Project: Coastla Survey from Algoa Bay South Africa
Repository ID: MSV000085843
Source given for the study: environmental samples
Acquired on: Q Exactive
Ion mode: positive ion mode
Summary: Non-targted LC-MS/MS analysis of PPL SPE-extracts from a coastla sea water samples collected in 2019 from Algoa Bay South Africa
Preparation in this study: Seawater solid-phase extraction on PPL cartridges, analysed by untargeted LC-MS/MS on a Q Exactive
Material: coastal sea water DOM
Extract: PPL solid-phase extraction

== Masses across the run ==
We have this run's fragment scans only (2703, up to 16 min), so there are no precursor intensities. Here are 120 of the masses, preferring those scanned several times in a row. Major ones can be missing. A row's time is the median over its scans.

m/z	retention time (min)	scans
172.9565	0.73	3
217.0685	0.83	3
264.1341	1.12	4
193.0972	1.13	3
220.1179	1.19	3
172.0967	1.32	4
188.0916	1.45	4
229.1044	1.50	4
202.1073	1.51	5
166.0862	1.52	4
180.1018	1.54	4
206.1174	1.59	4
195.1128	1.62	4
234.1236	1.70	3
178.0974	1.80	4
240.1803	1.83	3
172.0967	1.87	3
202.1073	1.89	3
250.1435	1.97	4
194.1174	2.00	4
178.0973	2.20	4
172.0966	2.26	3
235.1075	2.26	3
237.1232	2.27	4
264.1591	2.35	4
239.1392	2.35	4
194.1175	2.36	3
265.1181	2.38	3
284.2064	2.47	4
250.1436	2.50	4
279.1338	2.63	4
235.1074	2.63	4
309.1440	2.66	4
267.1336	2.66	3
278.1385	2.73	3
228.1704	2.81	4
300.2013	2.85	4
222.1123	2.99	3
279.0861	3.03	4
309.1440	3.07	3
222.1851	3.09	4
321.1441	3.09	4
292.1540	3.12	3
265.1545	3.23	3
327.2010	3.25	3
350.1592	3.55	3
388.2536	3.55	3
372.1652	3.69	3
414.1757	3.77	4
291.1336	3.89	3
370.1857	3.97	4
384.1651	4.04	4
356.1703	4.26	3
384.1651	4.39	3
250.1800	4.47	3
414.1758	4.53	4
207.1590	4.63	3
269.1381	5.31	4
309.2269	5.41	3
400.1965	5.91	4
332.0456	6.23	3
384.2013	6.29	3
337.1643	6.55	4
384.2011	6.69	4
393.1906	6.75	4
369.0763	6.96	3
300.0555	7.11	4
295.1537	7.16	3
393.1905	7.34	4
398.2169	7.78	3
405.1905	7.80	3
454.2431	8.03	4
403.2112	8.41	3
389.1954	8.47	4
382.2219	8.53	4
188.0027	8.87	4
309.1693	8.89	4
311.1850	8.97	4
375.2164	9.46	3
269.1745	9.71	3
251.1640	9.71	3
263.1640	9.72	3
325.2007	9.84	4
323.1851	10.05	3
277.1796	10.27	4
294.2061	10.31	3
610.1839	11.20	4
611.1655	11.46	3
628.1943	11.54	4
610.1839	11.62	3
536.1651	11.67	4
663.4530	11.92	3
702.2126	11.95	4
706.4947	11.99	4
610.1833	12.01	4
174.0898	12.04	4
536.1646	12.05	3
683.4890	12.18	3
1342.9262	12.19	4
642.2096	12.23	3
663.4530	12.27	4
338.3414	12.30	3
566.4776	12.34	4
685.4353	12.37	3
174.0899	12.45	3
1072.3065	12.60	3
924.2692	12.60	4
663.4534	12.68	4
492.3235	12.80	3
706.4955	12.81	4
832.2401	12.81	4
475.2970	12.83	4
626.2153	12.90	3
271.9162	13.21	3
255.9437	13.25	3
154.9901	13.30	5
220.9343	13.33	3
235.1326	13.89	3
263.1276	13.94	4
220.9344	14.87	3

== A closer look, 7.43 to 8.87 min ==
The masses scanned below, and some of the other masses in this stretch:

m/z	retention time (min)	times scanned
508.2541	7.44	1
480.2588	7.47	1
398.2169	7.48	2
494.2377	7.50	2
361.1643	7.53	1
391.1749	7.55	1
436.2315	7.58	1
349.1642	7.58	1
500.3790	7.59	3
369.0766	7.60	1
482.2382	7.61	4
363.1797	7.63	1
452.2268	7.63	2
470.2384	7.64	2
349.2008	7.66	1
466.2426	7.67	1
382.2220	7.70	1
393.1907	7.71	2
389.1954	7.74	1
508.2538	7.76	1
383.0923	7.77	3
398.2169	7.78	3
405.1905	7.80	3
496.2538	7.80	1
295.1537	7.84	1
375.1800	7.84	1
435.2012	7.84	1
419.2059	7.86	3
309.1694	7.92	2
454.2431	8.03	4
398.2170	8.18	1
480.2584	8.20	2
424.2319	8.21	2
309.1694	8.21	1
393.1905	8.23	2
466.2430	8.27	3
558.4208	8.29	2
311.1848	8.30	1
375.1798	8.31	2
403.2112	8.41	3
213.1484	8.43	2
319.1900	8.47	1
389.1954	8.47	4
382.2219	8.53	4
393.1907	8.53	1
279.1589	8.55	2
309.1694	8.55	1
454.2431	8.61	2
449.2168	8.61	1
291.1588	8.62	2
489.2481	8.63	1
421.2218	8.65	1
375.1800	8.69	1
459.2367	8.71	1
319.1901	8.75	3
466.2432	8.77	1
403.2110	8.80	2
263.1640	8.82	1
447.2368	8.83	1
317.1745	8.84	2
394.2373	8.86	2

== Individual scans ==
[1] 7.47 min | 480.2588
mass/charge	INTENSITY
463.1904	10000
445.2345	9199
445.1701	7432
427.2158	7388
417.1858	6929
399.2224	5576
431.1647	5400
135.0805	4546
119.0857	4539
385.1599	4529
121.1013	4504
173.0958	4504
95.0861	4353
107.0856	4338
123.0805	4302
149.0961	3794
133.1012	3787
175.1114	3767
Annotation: Ion C25H38NO8+, likely [M+NH4]+ of C25H34O8; structure open.
Peak formulas, by exact mass: m/z 175.1114 C12H15O+; m/z 119.0857 C9H11+; m/z 107.0856 C8H11+; m/z 95.0861 C7H11+

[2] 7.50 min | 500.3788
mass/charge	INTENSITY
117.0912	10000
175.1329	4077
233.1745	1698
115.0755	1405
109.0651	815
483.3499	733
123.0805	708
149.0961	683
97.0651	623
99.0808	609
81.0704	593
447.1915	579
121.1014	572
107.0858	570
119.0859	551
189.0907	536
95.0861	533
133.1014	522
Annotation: [M+NH4]+ of C24H50O9; probably PPG (8), CC(O)COC(C)COC(C)COC(C)COC(C)COC(C)COC(C)COC(C)CO or a near isomer. Class: Organooxygen compounds. A better scan would help confirm this.
Peak formulas, by exact mass: m/z 233.1745 C12H25O4+; m/z 189.0907 C12H13O2+; m/z 175.1329 C9H19O3+; m/z 119.0859 C9H11+; m/z 117.0912 C6H13O2+; m/z 115.0755 C6H11O2+; m/z 109.0651 C7H9O+; m/z 107.0858 C8H11+; m/z 99.0808 C6H11O+; m/z 97.0651 C6H9O+; m/z 95.0861 C7H11+; m/z 81.0704 C6H9+
Candidates for C24H50O9 [M+NH4]+, with the chance of each: PPG (8), CC(O)COC(C)COC(C)COC(C)COC(C)COC(C)COC(C)COC(C)CO: 0.18; OCCCOCCCOCCCOCCCOCCCOCCCOCCCOCCCO: 0.08; not listed: 0.74

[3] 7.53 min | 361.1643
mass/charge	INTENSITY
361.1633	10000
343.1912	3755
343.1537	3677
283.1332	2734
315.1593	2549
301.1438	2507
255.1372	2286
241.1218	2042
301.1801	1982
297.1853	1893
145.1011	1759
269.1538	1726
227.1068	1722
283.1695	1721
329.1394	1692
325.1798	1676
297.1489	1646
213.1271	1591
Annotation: Ion formula C20H25O6+; adduct and structure open.
Peak formulas, by exact mass: m/z 361.1633 C20H25O6+ (precursor); m/z 343.1537 C20H23O5+ loss of H2O; m/z 329.1394 C19H21O5+ loss of CH4O; m/z 315.1593 C19H23O4+ loss of CH2O2; m/z 301.1438 C18H21O4+ loss of C2H4O2; m/z 297.1489 C19H21O3+ loss of CH2O2 + H2O; m/z 283.1695 C19H23O2+ loss of CH2O4; m/z 283.1332 C18H19O3+ loss of C2H6O3; m/z 269.1538 C18H21O2+ loss of C2H4O4; m/z 255.1372 C17H19O2+; m/z 241.1218 C16H17O2+; m/z 227.1068 C15H15O2+; m/z 213.1271 C15H17O+

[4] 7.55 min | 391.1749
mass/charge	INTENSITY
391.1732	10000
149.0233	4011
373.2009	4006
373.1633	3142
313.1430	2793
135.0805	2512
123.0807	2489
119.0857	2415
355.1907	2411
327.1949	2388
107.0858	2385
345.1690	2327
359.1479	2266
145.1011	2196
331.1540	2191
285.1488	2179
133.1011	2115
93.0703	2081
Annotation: Ion C21H27O7+, likely [M+H]+ of C21H26O7; structure open.
Peak formulas, by exact mass: m/z 391.1732 C21H27O7+ (precursor); m/z 345.1690 C20H25O5+ loss of CH2O2; m/z 331.1540 C19H23O5+ loss of C2H4O2; m/z 313.1430 C19H21O4+ loss of C2H6O3; m/z 285.1488 C18H21O3+; m/z 149.0233 C8H5O3+; m/z 119.0857 C9H11+; m/z 107.0858 C8H11+; m/z 93.0703 C7H9+

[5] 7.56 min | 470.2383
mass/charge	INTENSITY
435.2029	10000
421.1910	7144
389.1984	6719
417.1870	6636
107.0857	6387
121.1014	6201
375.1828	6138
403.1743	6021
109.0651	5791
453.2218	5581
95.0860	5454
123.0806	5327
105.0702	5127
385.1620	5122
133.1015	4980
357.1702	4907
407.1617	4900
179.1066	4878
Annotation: Ion formula C23H36NO9+; adduct and structure open.
Peak formulas, by exact mass: m/z 435.2029 C23H31O8+ loss of H2O + NH3; m/z 403.1743 C22H27O7+; m/z 357.1702 C21H25O5+; m/z 179.1066 C11H15O2+; m/z 109.0651 C7H9O+; m/z 107.0857 C8H11+; m/z 105.0702 C8H9+; m/z 95.0860 C7H11+

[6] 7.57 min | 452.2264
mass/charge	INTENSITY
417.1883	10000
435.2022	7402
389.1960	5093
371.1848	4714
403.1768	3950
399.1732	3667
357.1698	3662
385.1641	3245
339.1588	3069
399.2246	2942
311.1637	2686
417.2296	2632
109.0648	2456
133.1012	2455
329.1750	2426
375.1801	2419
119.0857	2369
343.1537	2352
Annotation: Ion formula C23H34NO8+; adduct and structure open.
Peak formulas, by exact mass: m/z 435.2022 C23H31O8+ loss of NH3; m/z 403.1768 C22H27O7+; m/z 399.2246 C20H33NO7+•; m/z 389.1960 C22H29O6+ loss of CH5NO2; m/z 385.1641 C22H25O6+; m/z 375.1801 C21H27O6+ loss of C2H7NO2; m/z 371.1848 C22H27O5+; m/z 357.1698 C21H25O5+; m/z 343.1537 C20H23O5+; m/z 339.1588 C21H23O4+; m/z 329.1750 C20H25O4+; m/z 311.1637 C20H23O3+; m/z 119.0857 C9H11+; m/z 109.0648 C7H9O+

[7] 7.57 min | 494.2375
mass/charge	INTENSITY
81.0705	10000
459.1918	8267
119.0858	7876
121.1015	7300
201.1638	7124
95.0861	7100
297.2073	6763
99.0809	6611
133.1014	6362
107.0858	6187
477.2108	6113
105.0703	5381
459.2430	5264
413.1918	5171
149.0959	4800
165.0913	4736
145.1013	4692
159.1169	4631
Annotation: Ion formula C25H36NO9+; adduct and structure open. A better scan would help confirm this.
Peak formulas, by exact mass: m/z 297.2073 C17H29O4+; m/z 201.1638 C15H21+; m/z 165.0913 C10H13O2+; m/z 119.0858 C9H11+; m/z 107.0858 C8H11+; m/z 105.0703 C8H9+; m/z 99.0809 C6H11O+; m/z 95.0861 C7H11+; m/z 81.0705 C6H9+

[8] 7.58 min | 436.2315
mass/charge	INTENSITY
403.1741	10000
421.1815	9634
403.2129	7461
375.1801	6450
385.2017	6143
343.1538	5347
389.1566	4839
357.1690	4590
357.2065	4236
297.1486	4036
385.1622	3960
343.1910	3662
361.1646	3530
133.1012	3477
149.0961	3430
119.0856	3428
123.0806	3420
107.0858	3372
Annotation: Ion C23H34NO7+, likely [M+NH4]+ of C23H30O7; structure open. A better scan would help confirm this.
Peak formulas, by exact mass: m/z 375.1801 C21H27O6+ loss of C2H7NO; m/z 361.1646 C20H25O6+ loss of C3H9NO; m/z 357.2065 C22H29O4+ loss of CH5NO3; m/z 357.1690 C21H25O5+; m/z 343.1910 C21H27O4+ loss of C2H7NO3; m/z 343.1538 C20H23O5+; m/z 119.0856 C9H11+; m/z 107.0858 C8H11+

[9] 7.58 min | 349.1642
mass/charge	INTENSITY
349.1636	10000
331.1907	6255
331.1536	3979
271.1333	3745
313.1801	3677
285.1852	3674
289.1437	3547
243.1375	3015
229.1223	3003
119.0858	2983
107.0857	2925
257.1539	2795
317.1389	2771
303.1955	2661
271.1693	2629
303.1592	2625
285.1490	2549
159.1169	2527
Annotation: Ion C19H25O6+, likely [M+H]+ of C19H24O6; structure open.
Peak formulas, by exact mass: m/z 349.1636 C19H25O6+ (precursor); m/z 331.1536 C19H23O5+ loss of H2O; m/z 317.1389 C18H21O5+ loss of CH4O; m/z 303.1592 C18H23O4+ loss of CH2O2; m/z 289.1437 C17H21O4+ loss of C2H4O2; m/z 285.1490 C18H21O3+ loss of CH2O2 + H2O; m/z 271.1693 C18H23O2+ loss of CH2O4; m/z 271.1333 C17H19O3+ loss of C2H6O3; m/z 257.1539 C17H21O2+ loss of C2H4O4; m/z 243.1375 C16H19O2+; m/z 229.1223 C15H17O2+; m/z 119.0858 C9H11+; m/z 107.0857 C8H11+

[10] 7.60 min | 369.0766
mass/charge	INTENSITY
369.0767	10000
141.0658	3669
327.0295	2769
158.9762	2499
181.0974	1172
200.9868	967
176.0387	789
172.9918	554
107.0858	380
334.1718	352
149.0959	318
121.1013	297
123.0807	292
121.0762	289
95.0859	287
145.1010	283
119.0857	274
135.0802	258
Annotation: Ion C17H19Cl2N2O3+, likely [M+H]+ of C17H18Cl2N2O3; structure open.
Peak formulas, by exact mass: m/z 369.0767 C17H19Cl2N2O3+ (precursor); m/z 327.0295 C14H13Cl2N2O3+ loss of C3H6; m/z 200.9868 C9H7Cl2O+; m/z 181.0974 C9H13N2O2+; m/z 176.0387 C11H9Cl+•; m/z 172.9918 C8H7Cl2+; m/z 158.9762 C7H5Cl2+; m/z 141.0658 C6H9N2O2+; m/z 121.0762 C7H9N2+; m/z 119.0857 C9H11+; m/z 107.0858 C8H11+; m/z 95.0859 C7H11+

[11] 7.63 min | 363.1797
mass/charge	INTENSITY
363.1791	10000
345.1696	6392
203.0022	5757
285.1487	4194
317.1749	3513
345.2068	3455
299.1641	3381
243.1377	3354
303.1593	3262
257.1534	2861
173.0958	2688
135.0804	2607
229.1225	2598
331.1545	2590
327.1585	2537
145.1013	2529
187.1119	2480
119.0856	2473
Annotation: Ion C20H27O6+, likely [M+H]+ of C20H26O6; structure open.
Peak formulas, by exact mass: m/z 363.1791 C20H27O6+ (precursor); m/z 345.1696 C20H25O5+ loss of H2O; m/z 331.1545 C19H23O5+ loss of CH4O; m/z 327.1585 C20H23O4+ loss of 2 H2O; m/z 317.1749 C19H25O4+ loss of CH2O2; m/z 303.1593 C18H23O4+ loss of C2H4O2; m/z 299.1641 C19H23O3+ loss of CH2O2 + H2O; m/z 285.1487 C18H21O3+ loss of C2H6O3; m/z 257.1534 C17H21O2+; m/z 243.1377 C16H19O2+; m/z 229.1225 C15H17O2+; m/z 187.1119 C13H15O+; m/z 119.0856 C9H11+

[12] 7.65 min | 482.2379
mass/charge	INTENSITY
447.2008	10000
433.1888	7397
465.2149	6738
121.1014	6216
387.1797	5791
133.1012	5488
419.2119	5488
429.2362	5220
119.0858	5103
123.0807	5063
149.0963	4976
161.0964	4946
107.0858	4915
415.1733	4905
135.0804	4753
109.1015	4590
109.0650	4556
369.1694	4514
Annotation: Ion formula C24H36NO9+; adduct and structure open.
Peak formulas, by exact mass: m/z 447.2008 C24H31O8+ loss of H2O + NH3; m/z 429.2362 C21H35NO8+•; m/z 387.1797 C22H27O6+; m/z 369.1694 C22H25O5+; m/z 119.0858 C9H11+; m/z 109.1015 C8H13+; m/z 109.0650 C7H9O+; m/z 107.0858 C8H11+

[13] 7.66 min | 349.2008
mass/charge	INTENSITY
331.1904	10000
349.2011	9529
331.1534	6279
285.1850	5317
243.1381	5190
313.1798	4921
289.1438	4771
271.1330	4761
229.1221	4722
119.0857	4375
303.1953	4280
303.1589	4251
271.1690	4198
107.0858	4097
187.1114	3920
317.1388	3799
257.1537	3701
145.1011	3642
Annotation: Ion C20H29O5+, likely [M+H]+ of C20H28O5; structure open.
Peak formulas, by exact mass: m/z 349.2011 C20H29O5+ (precursor); m/z 331.1904 C20H27O4+ loss of H2O; m/z 313.1798 C20H25O3+ loss of 2 H2O; m/z 303.1953 C19H27O3+ loss of CH2O2; m/z 303.1589 C18H23O4+ loss of C2H6O; m/z 289.1438 C17H21O4+ loss of C3H8O; m/z 285.1850 C19H25O2+ loss of CH2O2 + H2O; m/z 271.1690 C18H23O2+ loss of C2H6O3; m/z 271.1330 C17H19O3+; m/z 257.1537 C17H21O2+ loss of C3H8O3; m/z 243.1381 C16H19O2+; m/z 229.1221 C15H17O2+; m/z 187.1114 C13H15O+; m/z 119.0857 C9H11+; m/z 107.0858 C8H11+

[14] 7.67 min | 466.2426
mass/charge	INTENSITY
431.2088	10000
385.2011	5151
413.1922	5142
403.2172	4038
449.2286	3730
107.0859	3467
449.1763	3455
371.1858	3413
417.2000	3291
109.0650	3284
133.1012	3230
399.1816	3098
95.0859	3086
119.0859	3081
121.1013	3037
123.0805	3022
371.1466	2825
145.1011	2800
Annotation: Ion C24H36NO8+, likely [M+NH4]+ of C24H32O8; structure open.
Peak formulas, by exact mass: m/z 399.1816 C23H27O6+; m/z 385.2011 C23H29O5+; m/z 371.1858 C22H27O5+; m/z 119.0859 C9H11+; m/z 109.0650 C7H9O+; m/z 107.0859 C8H11+; m/z 95.0859 C7H11+

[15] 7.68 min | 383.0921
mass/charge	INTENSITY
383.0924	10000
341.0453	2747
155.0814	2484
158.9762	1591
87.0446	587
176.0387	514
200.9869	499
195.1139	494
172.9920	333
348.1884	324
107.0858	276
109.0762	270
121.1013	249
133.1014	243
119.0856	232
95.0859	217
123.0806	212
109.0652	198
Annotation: Ion C18H21Cl2N2O3+, likely [M+H]+ of C18H20Cl2N2O3; structure open.
Peak formulas, by exact mass: m/z 383.0924 C18H21Cl2N2O3+ (precursor); m/z 341.0453 C15H15Cl2N2O3+ loss of C3H6; m/z 200.9869 C9H7Cl2O+; m/z 176.0387 C11H9Cl+•; m/z 172.9920 C8H7Cl2+; m/z 158.9762 C7H5Cl2+; m/z 155.0814 C7H11N2O2+; m/z 119.0856 C9H11+; m/z 109.0762 C6H9N2+; m/z 109.0652 C7H9O+; m/z 107.0858 C8H11+; m/z 95.0859 C7H11+; m/z 87.0446 C4H7O2+

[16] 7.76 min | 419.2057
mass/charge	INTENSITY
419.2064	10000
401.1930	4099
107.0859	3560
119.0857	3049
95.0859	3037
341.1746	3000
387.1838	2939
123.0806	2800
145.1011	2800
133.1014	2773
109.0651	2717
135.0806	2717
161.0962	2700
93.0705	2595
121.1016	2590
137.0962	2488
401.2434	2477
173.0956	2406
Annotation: Ion C23H31O7+, likely [M+H]+ of C23H30O7; structure open.
Peak formulas, by exact mass: m/z 419.2064 C23H31O7+ (precursor); m/z 341.1746 C21H25O4+ loss of C2H6O3; m/z 137.0962 C9H13O+; m/z 119.0857 C9H11+; m/z 109.0651 C7H9O+; m/z 107.0859 C8H11+; m/z 95.0859 C7H11+; m/z 93.0705 C7H9+

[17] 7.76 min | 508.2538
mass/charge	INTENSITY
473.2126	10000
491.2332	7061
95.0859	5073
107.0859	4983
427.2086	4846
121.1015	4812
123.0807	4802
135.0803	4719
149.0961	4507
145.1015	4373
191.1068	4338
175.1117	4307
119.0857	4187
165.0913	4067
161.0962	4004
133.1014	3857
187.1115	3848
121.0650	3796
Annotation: Ion C26H38NO9+, likely [M+NH4]+ of C26H34O9; structure open.
Peak formulas, by exact mass: m/z 191.1068 C12H15O2+; m/z 187.1115 C13H15O+; m/z 175.1117 C12H15O+; m/z 165.0913 C10H13O2+; m/z 121.0650 C8H9O+; m/z 119.0857 C9H11+; m/z 107.0859 C8H11+; m/z 95.0859 C7H11+

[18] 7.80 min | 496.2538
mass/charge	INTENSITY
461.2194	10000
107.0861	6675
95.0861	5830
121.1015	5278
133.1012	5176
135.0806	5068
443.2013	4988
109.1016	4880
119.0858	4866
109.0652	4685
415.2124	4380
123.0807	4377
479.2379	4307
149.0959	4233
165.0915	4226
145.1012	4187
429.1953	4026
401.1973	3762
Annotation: Ion formula C25H38NO9+; adduct and structure open.
Peak formulas, by exact mass: m/z 415.2124 C24H31O6+; m/z 401.1973 C23H29O6+; m/z 165.0915 C10H13O2+; m/z 119.0858 C9H11+; m/z 109.1016 C8H13+; m/z 109.0652 C7H9O+; m/z 107.0861 C8H11+; m/z 95.0861 C7H11+

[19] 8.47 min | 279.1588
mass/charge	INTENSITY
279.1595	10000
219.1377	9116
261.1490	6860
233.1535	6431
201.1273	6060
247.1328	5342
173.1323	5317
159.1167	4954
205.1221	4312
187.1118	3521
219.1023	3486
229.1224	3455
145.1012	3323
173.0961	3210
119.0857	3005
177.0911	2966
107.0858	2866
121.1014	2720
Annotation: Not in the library, but it fragments like a known compound (CC(C(=O)O)=C1CCC2(C)CCC(=O)C(C)C2C1=O) offset by +14.0157 = +CH2. So [M+H]+ of C16H22O4. The link is tentative.
Peak formulas, by exact mass: m/z 279.1595 C16H23O4+ (precursor); m/z 261.1490 C16H21O3+ loss of H2O; m/z 247.1328 C15H19O3+ loss of CH4O; m/z 233.1535 C15H21O2+ loss of CH2O2; m/z 229.1224 C15H17O2+; m/z 219.1377 C14H19O2+ loss of C2H4O2; m/z 205.1221 C13H17O2+ loss of C3H6O2; m/z 201.1273 C14H17O+ loss of C2H6O3; m/z 187.1118 C13H15O+ loss of C3H8O3; m/z 177.0911 C11H13O2+; m/z 173.1323 C13H17+; m/z 119.0857 C9H11+; m/z 107.0858 C8H11+

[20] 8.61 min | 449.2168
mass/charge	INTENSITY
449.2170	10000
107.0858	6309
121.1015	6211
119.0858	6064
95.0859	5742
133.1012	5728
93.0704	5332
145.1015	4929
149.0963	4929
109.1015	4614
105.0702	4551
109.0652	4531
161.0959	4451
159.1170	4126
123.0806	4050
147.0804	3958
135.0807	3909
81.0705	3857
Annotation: Ion C24H33O8+, likely [M+H]+ of C24H32O8; structure open.
Peak formulas, by exact mass: m/z 449.2170 C24H33O8+ (precursor); m/z 147.0804 C10H11O+; m/z 119.0858 C9H11+; m/z 109.1015 C8H13+; m/z 109.0652 C7H9O+; m/z 107.0858 C8H11+; m/z 105.0702 C8H9+; m/z 95.0859 C7H11+; m/z 93.0704 C7H9+; m/z 81.0705 C6H9+

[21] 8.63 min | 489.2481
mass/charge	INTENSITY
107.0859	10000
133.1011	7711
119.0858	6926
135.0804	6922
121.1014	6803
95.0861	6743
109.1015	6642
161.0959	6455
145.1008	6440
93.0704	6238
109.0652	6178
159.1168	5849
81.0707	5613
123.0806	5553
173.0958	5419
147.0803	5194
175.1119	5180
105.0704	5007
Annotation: Ion formula C27H37O8+; adduct and structure open.
Peak formulas, by exact mass: m/z 175.1119 C12H15O+; m/z 147.0803 C10H11O+; m/z 119.0858 C9H11+; m/z 109.1015 C8H13+; m/z 109.0652 C7H9O+; m/z 107.0859 C8H11+; m/z 105.0704 C8H9+; m/z 95.0861 C7H11+; m/z 93.0704 C7H9+; m/z 81.0707 C6H9+

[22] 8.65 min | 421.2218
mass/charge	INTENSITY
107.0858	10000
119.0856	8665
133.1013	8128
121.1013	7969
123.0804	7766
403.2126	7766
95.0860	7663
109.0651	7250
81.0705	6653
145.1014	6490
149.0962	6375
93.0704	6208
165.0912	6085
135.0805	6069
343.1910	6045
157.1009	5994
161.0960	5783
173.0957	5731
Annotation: Ion formula C23H33O7+; adduct and structure open.
Peak formulas, by exact mass: m/z 403.2126 C23H31O6+ loss of H2O; m/z 343.1910 C21H27O4+ loss of C2H6O3; m/z 165.0912 C10H13O2+; m/z 157.1009 C12H13+; m/z 119.0856 C9H11+; m/z 109.0651 C7H9O+; m/z 107.0858 C8H11+; m/z 95.0860 C7H11+; m/z 93.0704 C7H9+; m/z 81.0705 C6H9+

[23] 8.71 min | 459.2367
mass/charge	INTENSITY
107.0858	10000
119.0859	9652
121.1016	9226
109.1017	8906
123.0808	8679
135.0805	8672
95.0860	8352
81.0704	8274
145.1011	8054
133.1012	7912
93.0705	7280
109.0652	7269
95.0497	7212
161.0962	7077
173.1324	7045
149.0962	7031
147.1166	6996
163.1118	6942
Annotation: Ion formula C26H35O7+; adduct and structure open.
Peak formulas, by exact mass: m/z 173.1324 C13H17+; m/z 163.1118 C11H15O+; m/z 147.1166 C11H15+; m/z 119.0859 C9H11+; m/z 109.1017 C8H13+; m/z 109.0652 C7H9O+; m/z 107.0858 C8H11+; m/z 95.0860 C7H11+; m/z 95.0497 C6H7O+; m/z 93.0705 C7H9+; m/z 81.0704 C6H9+

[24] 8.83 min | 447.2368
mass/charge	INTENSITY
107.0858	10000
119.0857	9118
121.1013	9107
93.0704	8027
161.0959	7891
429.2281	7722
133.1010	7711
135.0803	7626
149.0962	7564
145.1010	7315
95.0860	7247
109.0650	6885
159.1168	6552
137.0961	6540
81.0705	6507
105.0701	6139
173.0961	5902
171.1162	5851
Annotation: Ion formula C25H35O7+; adduct and structure open.
Peak formulas, by exact mass: m/z 429.2281 C25H33O6+ loss of H2O; m/z 171.1162 C13H15+; m/z 137.0961 C9H13O+; m/z 119.0857 C9H11+; m/z 109.0650 C7H9O+; m/z 107.0858 C8H11+; m/z 105.0701 C8H9+; m/z 95.0860 C7H11+; m/z 93.0704 C7H9+; m/z 81.0705 C6H9+

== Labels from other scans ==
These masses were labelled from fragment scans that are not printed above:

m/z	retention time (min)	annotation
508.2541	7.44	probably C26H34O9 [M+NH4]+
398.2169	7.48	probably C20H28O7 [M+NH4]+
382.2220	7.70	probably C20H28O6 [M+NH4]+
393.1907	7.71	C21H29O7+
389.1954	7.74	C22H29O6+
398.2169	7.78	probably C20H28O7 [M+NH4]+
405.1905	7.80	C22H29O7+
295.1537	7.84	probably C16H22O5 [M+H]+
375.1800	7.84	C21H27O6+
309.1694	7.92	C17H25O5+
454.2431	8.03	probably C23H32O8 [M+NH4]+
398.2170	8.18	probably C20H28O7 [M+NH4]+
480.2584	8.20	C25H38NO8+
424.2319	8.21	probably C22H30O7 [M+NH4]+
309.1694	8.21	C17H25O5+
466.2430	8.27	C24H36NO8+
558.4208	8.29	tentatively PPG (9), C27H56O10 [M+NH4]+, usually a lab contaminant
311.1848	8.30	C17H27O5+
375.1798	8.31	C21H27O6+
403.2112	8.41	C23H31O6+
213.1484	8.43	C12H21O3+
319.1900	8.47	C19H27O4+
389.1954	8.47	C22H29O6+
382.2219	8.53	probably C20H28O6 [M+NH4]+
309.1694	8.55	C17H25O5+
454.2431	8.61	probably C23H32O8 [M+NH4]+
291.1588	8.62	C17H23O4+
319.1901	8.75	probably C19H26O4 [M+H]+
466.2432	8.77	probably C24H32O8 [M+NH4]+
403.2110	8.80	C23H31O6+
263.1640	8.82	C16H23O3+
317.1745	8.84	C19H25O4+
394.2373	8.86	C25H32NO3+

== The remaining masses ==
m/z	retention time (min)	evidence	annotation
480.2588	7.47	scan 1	probably C25H34O8 [M+NH4]+
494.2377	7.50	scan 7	probably C25H36NO9+
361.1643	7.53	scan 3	C20H25O6+
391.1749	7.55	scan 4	probably C21H26O7 [M+H]+
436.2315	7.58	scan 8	probably C23H30O7 [M+NH4]+
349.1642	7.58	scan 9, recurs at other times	probably C19H24O6 [M+H]+ (perhaps background, or a peak's tail)
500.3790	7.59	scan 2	likely PPG (8) or an isomer, C24H50O9 [M+NH4]+, usually a lab contaminant
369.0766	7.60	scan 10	probably C17H18Cl2N2O3 [M+H]+
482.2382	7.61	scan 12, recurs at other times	C24H36NO9+ (perhaps background, or a peak's tail)
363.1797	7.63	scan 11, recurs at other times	probably C20H26O6 [M+H]+ (perhaps background, or a peak's tail)
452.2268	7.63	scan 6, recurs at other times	C23H34NO8+ (perhaps background, or a peak's tail)
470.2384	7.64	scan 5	C23H36NO9+
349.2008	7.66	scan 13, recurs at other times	probably C20H28O5 [M+H]+ (perhaps background, or a peak's tail)
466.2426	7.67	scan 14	probably C24H32O8 [M+NH4]+
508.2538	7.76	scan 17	probably C26H34O9 [M+NH4]+
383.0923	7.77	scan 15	probably C18H20Cl2N2O3 [M+H]+
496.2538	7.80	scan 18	C25H38NO9+
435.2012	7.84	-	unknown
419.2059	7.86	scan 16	probably C23H30O7 [M+H]+
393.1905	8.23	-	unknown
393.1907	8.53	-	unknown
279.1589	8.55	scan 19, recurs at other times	probably C16H22O4 [M+H]+ (perhaps background, or a peak's tail)
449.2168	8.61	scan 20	probably C24H32O8 [M+H]+
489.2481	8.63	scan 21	C27H37O8+
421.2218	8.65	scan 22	C23H33O7+
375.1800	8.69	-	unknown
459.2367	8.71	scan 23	C26H35O7+
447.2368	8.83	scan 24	C25H35O7+